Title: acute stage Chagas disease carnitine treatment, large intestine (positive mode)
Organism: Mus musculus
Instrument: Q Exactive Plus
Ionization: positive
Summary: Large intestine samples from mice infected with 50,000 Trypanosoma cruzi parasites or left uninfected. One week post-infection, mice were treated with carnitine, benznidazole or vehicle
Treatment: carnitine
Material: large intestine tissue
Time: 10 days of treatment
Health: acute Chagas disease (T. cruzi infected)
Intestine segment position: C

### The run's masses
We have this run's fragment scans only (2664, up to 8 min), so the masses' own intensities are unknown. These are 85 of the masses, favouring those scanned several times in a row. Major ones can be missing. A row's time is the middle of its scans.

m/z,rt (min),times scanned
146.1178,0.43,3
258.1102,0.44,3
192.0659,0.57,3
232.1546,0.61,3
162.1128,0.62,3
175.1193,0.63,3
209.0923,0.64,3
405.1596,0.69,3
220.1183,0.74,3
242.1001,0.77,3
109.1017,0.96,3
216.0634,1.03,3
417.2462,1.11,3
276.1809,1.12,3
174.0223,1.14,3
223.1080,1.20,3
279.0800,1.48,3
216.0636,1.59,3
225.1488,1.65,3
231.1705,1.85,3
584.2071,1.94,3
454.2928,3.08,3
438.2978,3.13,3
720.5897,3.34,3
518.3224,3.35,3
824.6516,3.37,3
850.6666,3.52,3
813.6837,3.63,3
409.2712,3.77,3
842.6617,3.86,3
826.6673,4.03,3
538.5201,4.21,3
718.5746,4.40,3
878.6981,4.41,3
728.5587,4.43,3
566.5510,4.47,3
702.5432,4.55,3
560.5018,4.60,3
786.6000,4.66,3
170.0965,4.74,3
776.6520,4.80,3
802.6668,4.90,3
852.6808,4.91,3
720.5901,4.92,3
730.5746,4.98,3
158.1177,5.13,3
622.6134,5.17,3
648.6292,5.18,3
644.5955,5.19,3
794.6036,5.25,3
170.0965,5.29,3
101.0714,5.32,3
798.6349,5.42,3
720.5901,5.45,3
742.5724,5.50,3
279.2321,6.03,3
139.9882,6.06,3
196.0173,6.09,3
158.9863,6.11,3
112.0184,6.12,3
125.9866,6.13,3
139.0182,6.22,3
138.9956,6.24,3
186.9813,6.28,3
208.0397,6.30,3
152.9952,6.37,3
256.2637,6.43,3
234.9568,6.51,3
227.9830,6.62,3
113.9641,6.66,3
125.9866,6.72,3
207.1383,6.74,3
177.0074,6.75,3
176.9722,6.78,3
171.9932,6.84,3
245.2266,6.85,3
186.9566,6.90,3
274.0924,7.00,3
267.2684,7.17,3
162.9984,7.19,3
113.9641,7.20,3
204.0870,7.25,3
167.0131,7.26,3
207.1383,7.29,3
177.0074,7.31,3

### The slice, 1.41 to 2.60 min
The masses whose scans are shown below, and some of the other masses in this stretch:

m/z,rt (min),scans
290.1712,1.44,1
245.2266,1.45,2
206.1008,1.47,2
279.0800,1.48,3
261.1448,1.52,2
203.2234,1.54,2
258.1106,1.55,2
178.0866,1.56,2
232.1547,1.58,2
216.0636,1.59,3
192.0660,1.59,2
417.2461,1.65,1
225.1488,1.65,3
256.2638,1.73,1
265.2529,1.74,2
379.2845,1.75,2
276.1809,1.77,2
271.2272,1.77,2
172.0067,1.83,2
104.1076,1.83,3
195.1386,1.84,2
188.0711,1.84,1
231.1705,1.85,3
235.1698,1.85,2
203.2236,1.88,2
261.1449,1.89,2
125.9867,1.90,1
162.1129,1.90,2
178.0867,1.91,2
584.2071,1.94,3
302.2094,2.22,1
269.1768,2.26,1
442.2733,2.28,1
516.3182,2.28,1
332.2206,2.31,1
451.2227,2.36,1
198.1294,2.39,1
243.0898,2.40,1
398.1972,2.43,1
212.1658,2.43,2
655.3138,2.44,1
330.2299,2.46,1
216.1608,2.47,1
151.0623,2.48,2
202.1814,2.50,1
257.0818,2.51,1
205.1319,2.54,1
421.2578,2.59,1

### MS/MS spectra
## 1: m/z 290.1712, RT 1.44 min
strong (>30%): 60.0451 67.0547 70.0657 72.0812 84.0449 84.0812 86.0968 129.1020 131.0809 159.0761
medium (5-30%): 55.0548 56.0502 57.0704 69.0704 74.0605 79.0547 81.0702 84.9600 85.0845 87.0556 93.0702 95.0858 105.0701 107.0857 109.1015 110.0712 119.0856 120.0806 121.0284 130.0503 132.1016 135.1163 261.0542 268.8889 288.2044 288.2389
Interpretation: C12H24N3O5+; most likely C12H23N3O5 as [M+H]+. No structure assigned.
Annotated peaks:
- m/z 55.0548 C4H7+
- m/z 56.0502 C3H6N+
- m/z 57.0704 C4H9+
- m/z 60.0451 C2H6NO+
- m/z 67.0547 C5H7+
- m/z 69.0704 C5H9+
- m/z 70.0657 C4H8N+
- m/z 72.0812 C4H10N+
- m/z 74.0605 C3H8NO+
- m/z 79.0547 C6H7+
- m/z 81.0702 C6H9+
- m/z 84.0449 C4H6NO+
- m/z 84.0812 C5H10N+
- m/z 86.0968 C5H12N+
- m/z 87.0556 C3H7N2O+
- m/z 93.0702 C7H9+
- m/z 95.0858 C7H11+
- m/z 105.0701 C8H9+
- m/z 107.0857 C8H11+
- m/z 109.1015 C8H13+
- m/z 110.0712 C5H8N3+
- m/z 119.0856 C9H11+
- m/z 120.0806 C8H10N+
- m/z 121.0284 C7H5O2+
- m/z 129.1020 C6H13N2O+
- m/z 130.0503 C5H8NO3+
- m/z 131.0809 C5H11N2O2+
- m/z 132.1016 C6H14NO2+
- m/z 135.1163 C10H15+
- m/z 159.0761 C6H11N2O3+

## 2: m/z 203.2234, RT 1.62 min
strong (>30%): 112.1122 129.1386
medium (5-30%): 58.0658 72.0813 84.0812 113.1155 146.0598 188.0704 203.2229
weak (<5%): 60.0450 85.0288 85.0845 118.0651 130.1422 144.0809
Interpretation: Neutral formula C10H26N4 ([M+H]+); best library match Spermine, SMILES NCCCNCCCCNCCCN. No standard was run, so an isomer is possible. Class: Organic nitrogen compounds / Organonitrogen compounds.
Annotated peaks:
- m/z 58.0658 C3H8N+
- m/z 72.0813 C4H10N+
- m/z 84.0812 C5H10N+
- m/z 129.1386 C7H17N2+ loss of C3H10N2
- m/z 203.2229 C10H27N4+ (precursor)

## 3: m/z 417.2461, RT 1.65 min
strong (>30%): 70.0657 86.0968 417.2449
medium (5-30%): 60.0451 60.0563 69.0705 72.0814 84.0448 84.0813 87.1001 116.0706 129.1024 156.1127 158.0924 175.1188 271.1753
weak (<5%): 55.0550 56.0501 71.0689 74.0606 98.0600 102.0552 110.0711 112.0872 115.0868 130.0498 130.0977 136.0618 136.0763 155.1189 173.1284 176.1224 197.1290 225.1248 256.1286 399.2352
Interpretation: C17H33N6O6+; most likely C17H32N6O6 as [M+H]+. No structure assigned. Class: Polypeptides.
Annotated peaks:
- m/z 60.0451 C2H6NO+
- m/z 69.0705 C5H9+
- m/z 70.0657 C4H8N+
- m/z 72.0814 C4H10N+
- m/z 84.0448 C4H6NO+
- m/z 84.0813 C5H10N+
- m/z 86.0968 C5H12N+
- m/z 102.0552 C4H8NO2+
- m/z 112.0872 C5H10N3+
- m/z 115.0868 C5H11N2O+
- m/z 116.0706 C5H10NO2+
- m/z 129.1024 C6H13N2O+
- m/z 136.0618 C5H6N5+
- m/z 156.1127 C7H14N3O+
- m/z 158.0924 C6H12N3O2+
- m/z 173.1284 C8H17N2O2+
- m/z 175.1188 C6H15N4O2+
- m/z 417.2449 C17H33N6O6+ (precursor)

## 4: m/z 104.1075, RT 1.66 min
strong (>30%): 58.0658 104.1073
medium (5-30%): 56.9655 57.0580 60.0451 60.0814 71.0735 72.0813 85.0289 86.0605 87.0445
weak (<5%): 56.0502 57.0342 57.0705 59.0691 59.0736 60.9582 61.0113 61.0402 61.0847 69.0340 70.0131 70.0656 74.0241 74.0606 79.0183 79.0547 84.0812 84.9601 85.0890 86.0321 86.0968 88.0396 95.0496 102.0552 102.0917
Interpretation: Composition C5H14NO+; not identified further.
Annotated peaks:
- m/z 56.0502 C3H6N+
- m/z 57.0342 C3H5O+
- m/z 58.0658 C3H8N+ loss of C2H6O
- m/z 60.0451 C2H6NO+ loss of C3H8
- m/z 60.0814 C3H10N+ loss of C2H4O
- m/z 72.0813 C4H10N+ loss of CH4O
- m/z 104.1073 C5H14NO+ (precursor)

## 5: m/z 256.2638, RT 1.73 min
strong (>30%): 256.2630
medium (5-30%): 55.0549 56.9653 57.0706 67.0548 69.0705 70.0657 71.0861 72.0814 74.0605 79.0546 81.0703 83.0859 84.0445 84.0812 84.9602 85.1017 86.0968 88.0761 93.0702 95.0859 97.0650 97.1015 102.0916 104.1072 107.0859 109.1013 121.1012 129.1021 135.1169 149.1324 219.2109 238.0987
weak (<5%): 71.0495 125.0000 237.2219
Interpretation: Composition C16H34NO+; not identified further.
Annotated peaks:
- m/z 55.0549 C4H7+
- m/z 57.0706 C4H9+
- m/z 67.0548 C5H7+
- m/z 69.0705 C5H9+
- m/z 71.0495 C4H7O+
- m/z 71.0861 C5H11+
- m/z 79.0546 C6H7+
- m/z 81.0703 C6H9+
- m/z 83.0859 C6H11+
- m/z 85.1017 C6H13+
- m/z 93.0702 C7H9+
- m/z 95.0859 C7H11+
- m/z 97.0650 C6H9O+
- m/z 97.1015 C7H13+
- m/z 107.0859 C8H11+
- m/z 109.1013 C8H13+
- m/z 121.1012 C9H13+
- m/z 135.1169 C10H15+
- m/z 256.2630 C16H34NO+ (precursor)

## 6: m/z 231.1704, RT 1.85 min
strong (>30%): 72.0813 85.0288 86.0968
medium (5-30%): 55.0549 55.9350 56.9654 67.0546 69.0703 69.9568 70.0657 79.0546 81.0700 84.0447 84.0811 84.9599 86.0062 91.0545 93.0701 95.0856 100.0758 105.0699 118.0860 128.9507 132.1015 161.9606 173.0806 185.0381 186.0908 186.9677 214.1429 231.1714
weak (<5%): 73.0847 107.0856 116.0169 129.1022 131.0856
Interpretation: C11H23N2O3+; most likely C11H22N2O3 as [M+H]+. No structure assigned.
Annotated peaks:
- m/z 55.0549 C4H7+
- m/z 67.0546 C5H7+
- m/z 69.0703 C5H9+
- m/z 70.0657 C4H8N+
- m/z 72.0813 C4H10N+
- m/z 79.0546 C6H7+
- m/z 81.0700 C6H9+
- m/z 84.0447 C4H6NO+
- m/z 84.0811 C5H10N+
- m/z 85.0288 C4H5O2+
- m/z 86.0968 C5H12N+
- m/z 91.0545 C7H7+
- m/z 93.0701 C7H9+
- m/z 95.0856 C7H11+
- m/z 100.0758 C5H10NO+
- m/z 105.0699 C8H9+
- m/z 107.0856 C8H11+
- m/z 118.0860 C5H12NO2+
- m/z 129.1022 C6H13N2O+
- m/z 131.0856 C10H11+
- m/z 132.1015 C6H14NO2+ loss of C5H9NO
- m/z 231.1714 C11H23N2O3+ (precursor)

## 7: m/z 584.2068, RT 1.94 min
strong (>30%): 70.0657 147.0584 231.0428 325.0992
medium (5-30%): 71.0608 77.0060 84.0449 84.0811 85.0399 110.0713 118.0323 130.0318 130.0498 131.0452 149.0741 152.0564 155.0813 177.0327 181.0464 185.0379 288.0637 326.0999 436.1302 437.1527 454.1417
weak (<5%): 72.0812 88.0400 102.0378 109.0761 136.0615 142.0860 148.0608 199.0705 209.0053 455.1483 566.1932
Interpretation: C21H38N5O10S2+; most likely C21H37N5O10S2 as [M+H]+. No structure assigned.
Annotated peaks:
- m/z 70.0657 C4H8N+
- m/z 71.0608 C3H7N2+
- m/z 77.0060 C2H5OS+
- m/z 84.0449 C4H6NO+
- m/z 84.0811 C5H10N+
- m/z 85.0399 C3H5N2O+
- m/z 88.0400 C3H6NO2+
- m/z 102.0378 C4H8NS+
- m/z 109.0761 C6H9N2+
- m/z 110.0713 C5H8N3+
- m/z 118.0323 C4H8NOS+
- m/z 130.0318 C5H8NOS+
- m/z 130.0498 C5H8NO3+
- m/z 131.0452 C4H7N2O3+
- m/z 147.0584 C5H11N2OS+
- m/z 149.0741 C5H13N2OS+
- m/z 155.0813 C7H11N2O2+
- m/z 177.0327 C5H9N2O3S+
- m/z 185.0379 C7H9N2O2S+
- m/z 288.0637 C14H14N3S2+
- m/z 566.1932 C21H36N5O9S2+ loss of H2O
Candidates for C21H37N5O10S2 [M+H]+, with the chance of each:
- CC(C)(CO)C(O)C(=O)NCCC(=O)NCCSSCC(NC(=O)CCC(N)C(=O)O)C(=O)NCC(=O)O (in silico), p=23%
- something else, p=77%

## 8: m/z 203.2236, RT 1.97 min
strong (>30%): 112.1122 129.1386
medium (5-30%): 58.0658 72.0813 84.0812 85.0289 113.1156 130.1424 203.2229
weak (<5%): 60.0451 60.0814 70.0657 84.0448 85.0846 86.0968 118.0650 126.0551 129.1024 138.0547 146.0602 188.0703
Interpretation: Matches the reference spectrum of Spermine. Formula C10H26N4, ion [M+H]+, structure NCCCNCCCCNCCCN.
Annotated peaks:
- m/z 58.0658 C3H8N+
- m/z 70.0657 C4H8N+
- m/z 72.0813 C4H10N+
- m/z 84.0812 C5H10N+
- m/z 129.1386 C7H17N2+ loss of C3H10N2
- m/z 203.2229 C10H27N4+ (precursor)

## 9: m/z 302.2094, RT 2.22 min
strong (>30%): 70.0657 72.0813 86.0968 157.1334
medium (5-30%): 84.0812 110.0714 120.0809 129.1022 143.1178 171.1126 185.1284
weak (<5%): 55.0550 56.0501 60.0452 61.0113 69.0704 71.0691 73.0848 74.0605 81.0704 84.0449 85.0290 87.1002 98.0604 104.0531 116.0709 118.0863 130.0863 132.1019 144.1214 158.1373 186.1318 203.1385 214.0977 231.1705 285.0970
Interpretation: C14H28N3O4+; most likely C14H27N3O4 as [M+H]+. No structure assigned.
Annotated peaks:
- m/z 56.0501 C3H6N+
- m/z 70.0657 C4H8N+
- m/z 72.0813 C4H10N+
- m/z 84.0812 C5H10N+
- m/z 85.0290 C4H5O2+
- m/z 86.0968 C5H12N+
- m/z 110.0714 C5H8N3+
- m/z 118.0863 C5H12NO2+
- m/z 120.0809 C8H10N+
- m/z 129.1022 C6H13N2O+
- m/z 143.1178 C7H15N2O+
- m/z 157.1334 C8H17N2O+
- m/z 171.1126 C8H15N2O2+
- m/z 185.1284 C9H17N2O2+
- m/z 231.1705 C11H23N2O3+ loss of C3H5NO
Candidates for C14H27N3O4 [M+H]+, with the chance of each:
- Ala-Ile-Val, CCC(C)C(NC(=O)C(C)N)C(=O)NC(C(=O)O)C(C)C, p=8%
- Ala-Val-Ile, CCC(C)C(NC(=O)C(NC(=O)C(C)N)C(C)C)C(=O)O, p=7%
- something else, p=85%

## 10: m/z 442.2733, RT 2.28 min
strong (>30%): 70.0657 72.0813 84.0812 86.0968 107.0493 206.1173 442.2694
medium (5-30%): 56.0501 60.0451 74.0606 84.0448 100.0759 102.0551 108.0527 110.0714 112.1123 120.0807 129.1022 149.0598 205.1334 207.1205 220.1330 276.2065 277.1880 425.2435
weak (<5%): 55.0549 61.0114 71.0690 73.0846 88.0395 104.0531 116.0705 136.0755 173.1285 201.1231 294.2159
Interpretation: C25H36N3O4+; most likely C25H35N3O4 as [M+H]+. No structure assigned. Class: Phenols.
Annotated peaks:
- m/z 56.0501 C3H6N+
- m/z 60.0451 C2H6NO+
- m/z 70.0657 C4H8N+
- m/z 72.0813 C4H10N+
- m/z 74.0606 C3H8NO+
- m/z 84.0448 C4H6NO+
- m/z 84.0812 C5H10N+
- m/z 86.0968 C5H12N+
- m/z 88.0395 C3H6NO2+
- m/z 100.0759 C5H10NO+
- m/z 102.0551 C4H8NO2+
- m/z 107.0493 C7H7O+
- m/z 110.0714 C5H8N3+
- m/z 112.1123 C7H14N+
- m/z 116.0705 C5H10NO2+
- m/z 120.0807 C8H10N+
- m/z 129.1022 C6H13N2O+
- m/z 136.0755 C8H10NO+
- m/z 149.0598 C9H9O2+
- m/z 201.1231 C9H17N2O3+
- m/z 205.1334 C12H17N2O+
- m/z 206.1173 C12H16NO2+
- m/z 220.1330 C13H18NO2+
- m/z 276.2065 C16H26N3O+
- m/z 425.2435 C25H33N2O4+ loss of NH3
- m/z 442.2694 C25H36N3O4+ (precursor)
Candidates for C25H35N3O4 [M+H]+, with the chance of each:
- NCCCCN(CCCNC(=O)CCc1ccc(O)cc1)C(=O)CCc1ccc(O)cc1 (in silico), p=17%
- O=C(CCc1ccc(O)cc1)NCCCCNCCCNC(=O)CCc1ccc(O)cc1 (in silico), p=3%
- something else, p=80%

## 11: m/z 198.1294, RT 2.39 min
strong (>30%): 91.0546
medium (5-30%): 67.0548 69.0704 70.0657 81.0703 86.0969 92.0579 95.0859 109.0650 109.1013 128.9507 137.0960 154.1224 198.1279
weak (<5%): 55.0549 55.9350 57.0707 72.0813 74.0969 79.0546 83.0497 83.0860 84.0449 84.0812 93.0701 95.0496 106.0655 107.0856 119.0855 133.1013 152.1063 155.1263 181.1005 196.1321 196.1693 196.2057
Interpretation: Composition C14H16N+; not identified further.
Annotated peaks:
- m/z 55.0549 C4H7+
- m/z 67.0548 C5H7+
- m/z 69.0704 C5H9+
- m/z 70.0657 C4H8N+
- m/z 72.0813 C4H10N+
- m/z 79.0546 C6H7+
- m/z 81.0703 C6H9+
- m/z 83.0860 C6H11+
- m/z 84.0812 C5H10N+
- m/z 91.0546 C7H7+
- m/z 93.0701 C7H9+
- m/z 95.0859 C7H11+
- m/z 107.0856 C8H11+ loss of C6H5N
- m/z 109.1013 C8H13+ loss of C6H3N
- m/z 198.1279 C14H16N+ (precursor)

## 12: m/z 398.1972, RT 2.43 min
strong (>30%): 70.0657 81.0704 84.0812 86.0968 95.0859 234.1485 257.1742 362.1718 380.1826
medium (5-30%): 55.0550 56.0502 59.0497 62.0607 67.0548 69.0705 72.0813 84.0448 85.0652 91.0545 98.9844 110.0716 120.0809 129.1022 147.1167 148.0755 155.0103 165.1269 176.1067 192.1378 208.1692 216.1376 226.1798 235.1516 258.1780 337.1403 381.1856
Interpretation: Formula only (level 4): ion C23H28NO5+; adduct uncertain.
Annotated peaks:
- m/z 55.0550 C4H7+
- m/z 56.0502 C3H6N+
- m/z 59.0497 C3H7O+
- m/z 62.0607 C2H8NO+
- m/z 67.0548 C5H7+
- m/z 69.0705 C5H9+
- m/z 70.0657 C4H8N+
- m/z 72.0813 C4H10N+
- m/z 81.0704 C6H9+
- m/z 84.0448 C4H6NO+
- m/z 84.0812 C5H10N+
- m/z 85.0652 C5H9O+
- m/z 86.0968 C5H12N+
- m/z 91.0545 C7H7+
- m/z 95.0859 C7H11+
- m/z 120.0809 C8H10N+
- m/z 147.1167 C11H15+
- m/z 148.0755 C9H10NO+
- m/z 165.1269 C11H17O+
- m/z 176.1067 C11H14NO+
- m/z 192.1378 C12H18NO+
- m/z 208.1692 C13H22NO+
- m/z 216.1376 C14H18NO+
- m/z 234.1485 C14H20NO2+

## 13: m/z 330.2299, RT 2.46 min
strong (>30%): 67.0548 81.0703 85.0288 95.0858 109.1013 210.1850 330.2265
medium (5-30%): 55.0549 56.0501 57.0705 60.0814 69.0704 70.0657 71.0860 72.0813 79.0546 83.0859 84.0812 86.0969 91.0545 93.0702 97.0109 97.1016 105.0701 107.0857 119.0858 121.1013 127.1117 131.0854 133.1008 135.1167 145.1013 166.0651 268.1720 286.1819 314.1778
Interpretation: Composition C17H32NO5+; not identified further.
Annotated peaks:
- m/z 55.0549 C4H7+
- m/z 56.0501 C3H6N+
- m/z 57.0705 C4H9+
- m/z 60.0814 C3H10N+
- m/z 67.0548 C5H7+
- m/z 69.0704 C5H9+
- m/z 70.0657 C4H8N+
- m/z 71.0860 C5H11+
- m/z 72.0813 C4H10N+
- m/z 79.0546 C6H7+
- m/z 81.0703 C6H9+
- m/z 83.0859 C6H11+
- m/z 84.0812 C5H10N+
- m/z 85.0288 C4H5O2+
- m/z 86.0969 C5H12N+
- m/z 91.0545 C7H7+
- m/z 93.0702 C7H9+
- m/z 95.0858 C7H11+
- m/z 97.1016 C7H13+
- m/z 105.0701 C8H9+
- m/z 107.0857 C8H11+
- m/z 109.1013 C8H13+
- m/z 119.0858 C9H11+
- m/z 121.1013 C9H13+
- m/z 127.1117 C8H15O+
- m/z 131.0854 C10H11+
- m/z 133.1008 C10H13+
- m/z 135.1167 C10H15+
- m/z 145.1013 C11H13+
- m/z 210.1850 C13H24NO+
- m/z 330.2265 C17H32NO5+ (precursor)

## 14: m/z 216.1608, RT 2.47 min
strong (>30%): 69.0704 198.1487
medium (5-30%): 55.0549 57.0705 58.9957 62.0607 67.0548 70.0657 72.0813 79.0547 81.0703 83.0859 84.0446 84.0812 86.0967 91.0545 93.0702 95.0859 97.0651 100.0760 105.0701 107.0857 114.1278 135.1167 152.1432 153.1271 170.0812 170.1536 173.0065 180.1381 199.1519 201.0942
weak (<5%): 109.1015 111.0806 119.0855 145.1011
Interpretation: C11H22NO3+; most likely C11H21NO3 as [M+H]+. No structure assigned.
Annotated peaks:
- m/z 55.0549 C4H7+
- m/z 57.0705 C4H9+
- m/z 62.0607 C2H8NO+
- m/z 67.0548 C5H7+
- m/z 69.0704 C5H9+
- m/z 70.0657 C4H8N+
- m/z 72.0813 C4H10N+
- m/z 79.0547 C6H7+
- m/z 81.0703 C6H9+
- m/z 83.0859 C6H11+
- m/z 84.0446 C4H6NO+
- m/z 84.0812 C5H10N+
- m/z 86.0967 C5H12N+
- m/z 91.0545 C7H7+
- m/z 93.0702 C7H9+
- m/z 95.0859 C7H11+
- m/z 97.0651 C6H9O+
- m/z 100.0760 C5H10NO+
- m/z 105.0701 C8H9+
- m/z 107.0857 C8H11+
- m/z 109.1015 C8H13+
- m/z 111.0806 C7H11O+
- m/z 114.1278 C7H16N+
- m/z 119.0855 C9H11+
- m/z 135.1167 C10H15+
- m/z 145.1011 C11H13+
- m/z 152.1432 C10H18N+ loss of CH2O2 + H2O
- m/z 153.1271 C10H17O+ loss of CH5NO2
- m/z 170.1536 C10H20NO+ loss of CH2O2
- m/z 180.1381 C11H18NO+ loss of 2 H2O
- m/z 198.1487 C11H20NO2+ loss of H2O

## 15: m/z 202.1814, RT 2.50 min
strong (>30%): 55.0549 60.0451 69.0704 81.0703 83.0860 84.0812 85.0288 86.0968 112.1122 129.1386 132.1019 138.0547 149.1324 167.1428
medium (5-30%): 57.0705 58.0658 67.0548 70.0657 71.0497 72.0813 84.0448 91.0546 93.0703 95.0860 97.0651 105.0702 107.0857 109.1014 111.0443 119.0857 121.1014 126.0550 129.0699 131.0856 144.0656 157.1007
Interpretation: Composition C11H24NO2+; not identified further.
Annotated peaks:
- m/z 55.0549 C4H7+
- m/z 57.0705 C4H9+
- m/z 58.0658 C3H8N+
- m/z 60.0451 C2H6NO+
- m/z 67.0548 C5H7+
- m/z 69.0704 C5H9+
- m/z 70.0657 C4H8N+
- m/z 71.0497 C4H7O+
- m/z 72.0813 C4H10N+
- m/z 81.0703 C6H9+
- m/z 83.0860 C6H11+
- m/z 84.0448 C4H6NO+
- m/z 84.0812 C5H10N+
- m/z 85.0288 C4H5O2+
- m/z 86.0968 C5H12N+
- m/z 91.0546 C7H7+
- m/z 93.0703 C7H9+
- m/z 95.0860 C7H11+
- m/z 97.0651 C6H9O+
- m/z 105.0702 C8H9+
- m/z 107.0857 C8H11+
- m/z 109.1014 C8H13+
- m/z 112.1122 C7H14N+ loss of C4H10O2
- m/z 121.1014 C9H13+
- m/z 132.1019 C6H14NO2+ loss of C5H10
- m/z 149.1324 C11H17+ loss of 2 H2O + NH3
- m/z 167.1428 C11H19O+ loss of H2O + NH3

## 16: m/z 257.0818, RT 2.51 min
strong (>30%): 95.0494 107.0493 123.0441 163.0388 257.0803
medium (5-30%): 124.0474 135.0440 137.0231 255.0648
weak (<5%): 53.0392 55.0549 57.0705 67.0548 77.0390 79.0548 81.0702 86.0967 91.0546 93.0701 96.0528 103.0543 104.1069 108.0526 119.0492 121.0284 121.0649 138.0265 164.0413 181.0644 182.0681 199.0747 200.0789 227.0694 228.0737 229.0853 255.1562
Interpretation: Putatively Dihydrodaidzein (C15H12O4, [M+H]+): c1(O)ccc2c(c1)OCC(c1ccc(O)cc1)C2=O Stereochemistry is not determined.
Annotated peaks:
- m/z 77.0390 C6H5+ phenyl
- m/z 79.0548 C6H7+
- m/z 91.0546 C7H7+ benzyl/tropylium
- m/z 93.0701 C7H9+
- m/z 95.0494 C6H7O+
- m/z 103.0543 C8H7+
- m/z 107.0493 C7H7O+
- m/z 119.0492 C8H7O+
- m/z 121.0284 C7H5O2+
- m/z 121.0649 C8H9O+
- m/z 123.0441 C7H7O2+
- m/z 135.0440 C8H7O2+
- m/z 137.0231 C7H5O3+
- m/z 163.0388 C9H7O3+ loss of C6H6O
- m/z 181.0644 C13H9O+ loss of C2H4O3
- m/z 199.0747 C13H11O2+ loss of C2H2O2
- m/z 229.0853 C14H13O3+ loss of CO
- m/z 257.0803 C15H13O4+ (precursor)

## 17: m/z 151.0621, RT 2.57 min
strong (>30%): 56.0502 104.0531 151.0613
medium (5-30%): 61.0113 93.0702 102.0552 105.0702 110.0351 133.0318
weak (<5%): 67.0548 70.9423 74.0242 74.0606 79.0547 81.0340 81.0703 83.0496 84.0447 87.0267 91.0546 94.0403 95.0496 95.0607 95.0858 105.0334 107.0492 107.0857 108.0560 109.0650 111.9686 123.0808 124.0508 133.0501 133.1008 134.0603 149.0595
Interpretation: Composition C6H7N4O+; not identified further.

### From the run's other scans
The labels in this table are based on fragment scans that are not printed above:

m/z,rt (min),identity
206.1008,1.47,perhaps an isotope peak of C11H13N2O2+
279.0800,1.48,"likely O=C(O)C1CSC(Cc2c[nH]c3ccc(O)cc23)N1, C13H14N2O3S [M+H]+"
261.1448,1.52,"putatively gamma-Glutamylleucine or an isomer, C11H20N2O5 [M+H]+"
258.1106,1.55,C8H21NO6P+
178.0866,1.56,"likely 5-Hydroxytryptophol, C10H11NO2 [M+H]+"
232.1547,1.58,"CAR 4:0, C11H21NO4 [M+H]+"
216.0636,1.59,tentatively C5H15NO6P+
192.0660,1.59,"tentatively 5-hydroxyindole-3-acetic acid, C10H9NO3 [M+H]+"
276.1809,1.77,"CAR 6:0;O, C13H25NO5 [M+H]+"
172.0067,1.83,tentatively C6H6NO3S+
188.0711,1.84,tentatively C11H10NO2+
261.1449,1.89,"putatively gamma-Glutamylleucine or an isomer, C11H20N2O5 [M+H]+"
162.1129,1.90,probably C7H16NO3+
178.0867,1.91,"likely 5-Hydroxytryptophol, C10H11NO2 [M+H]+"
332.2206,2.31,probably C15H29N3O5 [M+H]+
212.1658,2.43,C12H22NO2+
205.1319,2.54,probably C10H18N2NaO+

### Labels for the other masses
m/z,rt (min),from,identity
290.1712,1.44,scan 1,probably C12H23N3O5 [M+H]+
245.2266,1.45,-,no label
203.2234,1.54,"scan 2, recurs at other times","putatively Spermine, C10H26N4 [M+H]+ (perhaps background, or a peak's tail)"
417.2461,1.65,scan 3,probably C17H32N6O6 [M+H]+
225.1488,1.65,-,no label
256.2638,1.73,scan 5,C16H34NO+
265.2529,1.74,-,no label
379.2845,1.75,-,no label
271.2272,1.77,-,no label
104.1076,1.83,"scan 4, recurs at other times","C5H14NO+ (perhaps background, or a peak's tail)"
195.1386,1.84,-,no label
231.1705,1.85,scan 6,probably C11H22N2O3 [M+H]+
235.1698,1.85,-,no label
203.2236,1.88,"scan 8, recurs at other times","putatively Spermine, C10H26N4 [M+H]+ (perhaps background, or a peak's tail)"
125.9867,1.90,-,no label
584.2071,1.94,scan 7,probably C21H37N5O10S2 [M+H]+
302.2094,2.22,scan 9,probably C14H27N3O4 [M+H]+
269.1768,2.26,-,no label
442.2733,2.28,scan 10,probably C25H35N3O4 [M+H]+
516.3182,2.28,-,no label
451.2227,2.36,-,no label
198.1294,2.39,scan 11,C14H16N+
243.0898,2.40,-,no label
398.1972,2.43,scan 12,C23H28NO5+
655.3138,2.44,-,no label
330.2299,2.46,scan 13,C17H32NO5+
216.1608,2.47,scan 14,probably C11H21NO3 [M+H]+
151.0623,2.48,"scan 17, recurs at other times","probably C6H7N4O+ (perhaps background, or a peak's tail)"
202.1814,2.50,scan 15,C11H24NO2+
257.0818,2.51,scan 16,"putatively Dihydrodaidzein, C15H12O4 [M+H]+"
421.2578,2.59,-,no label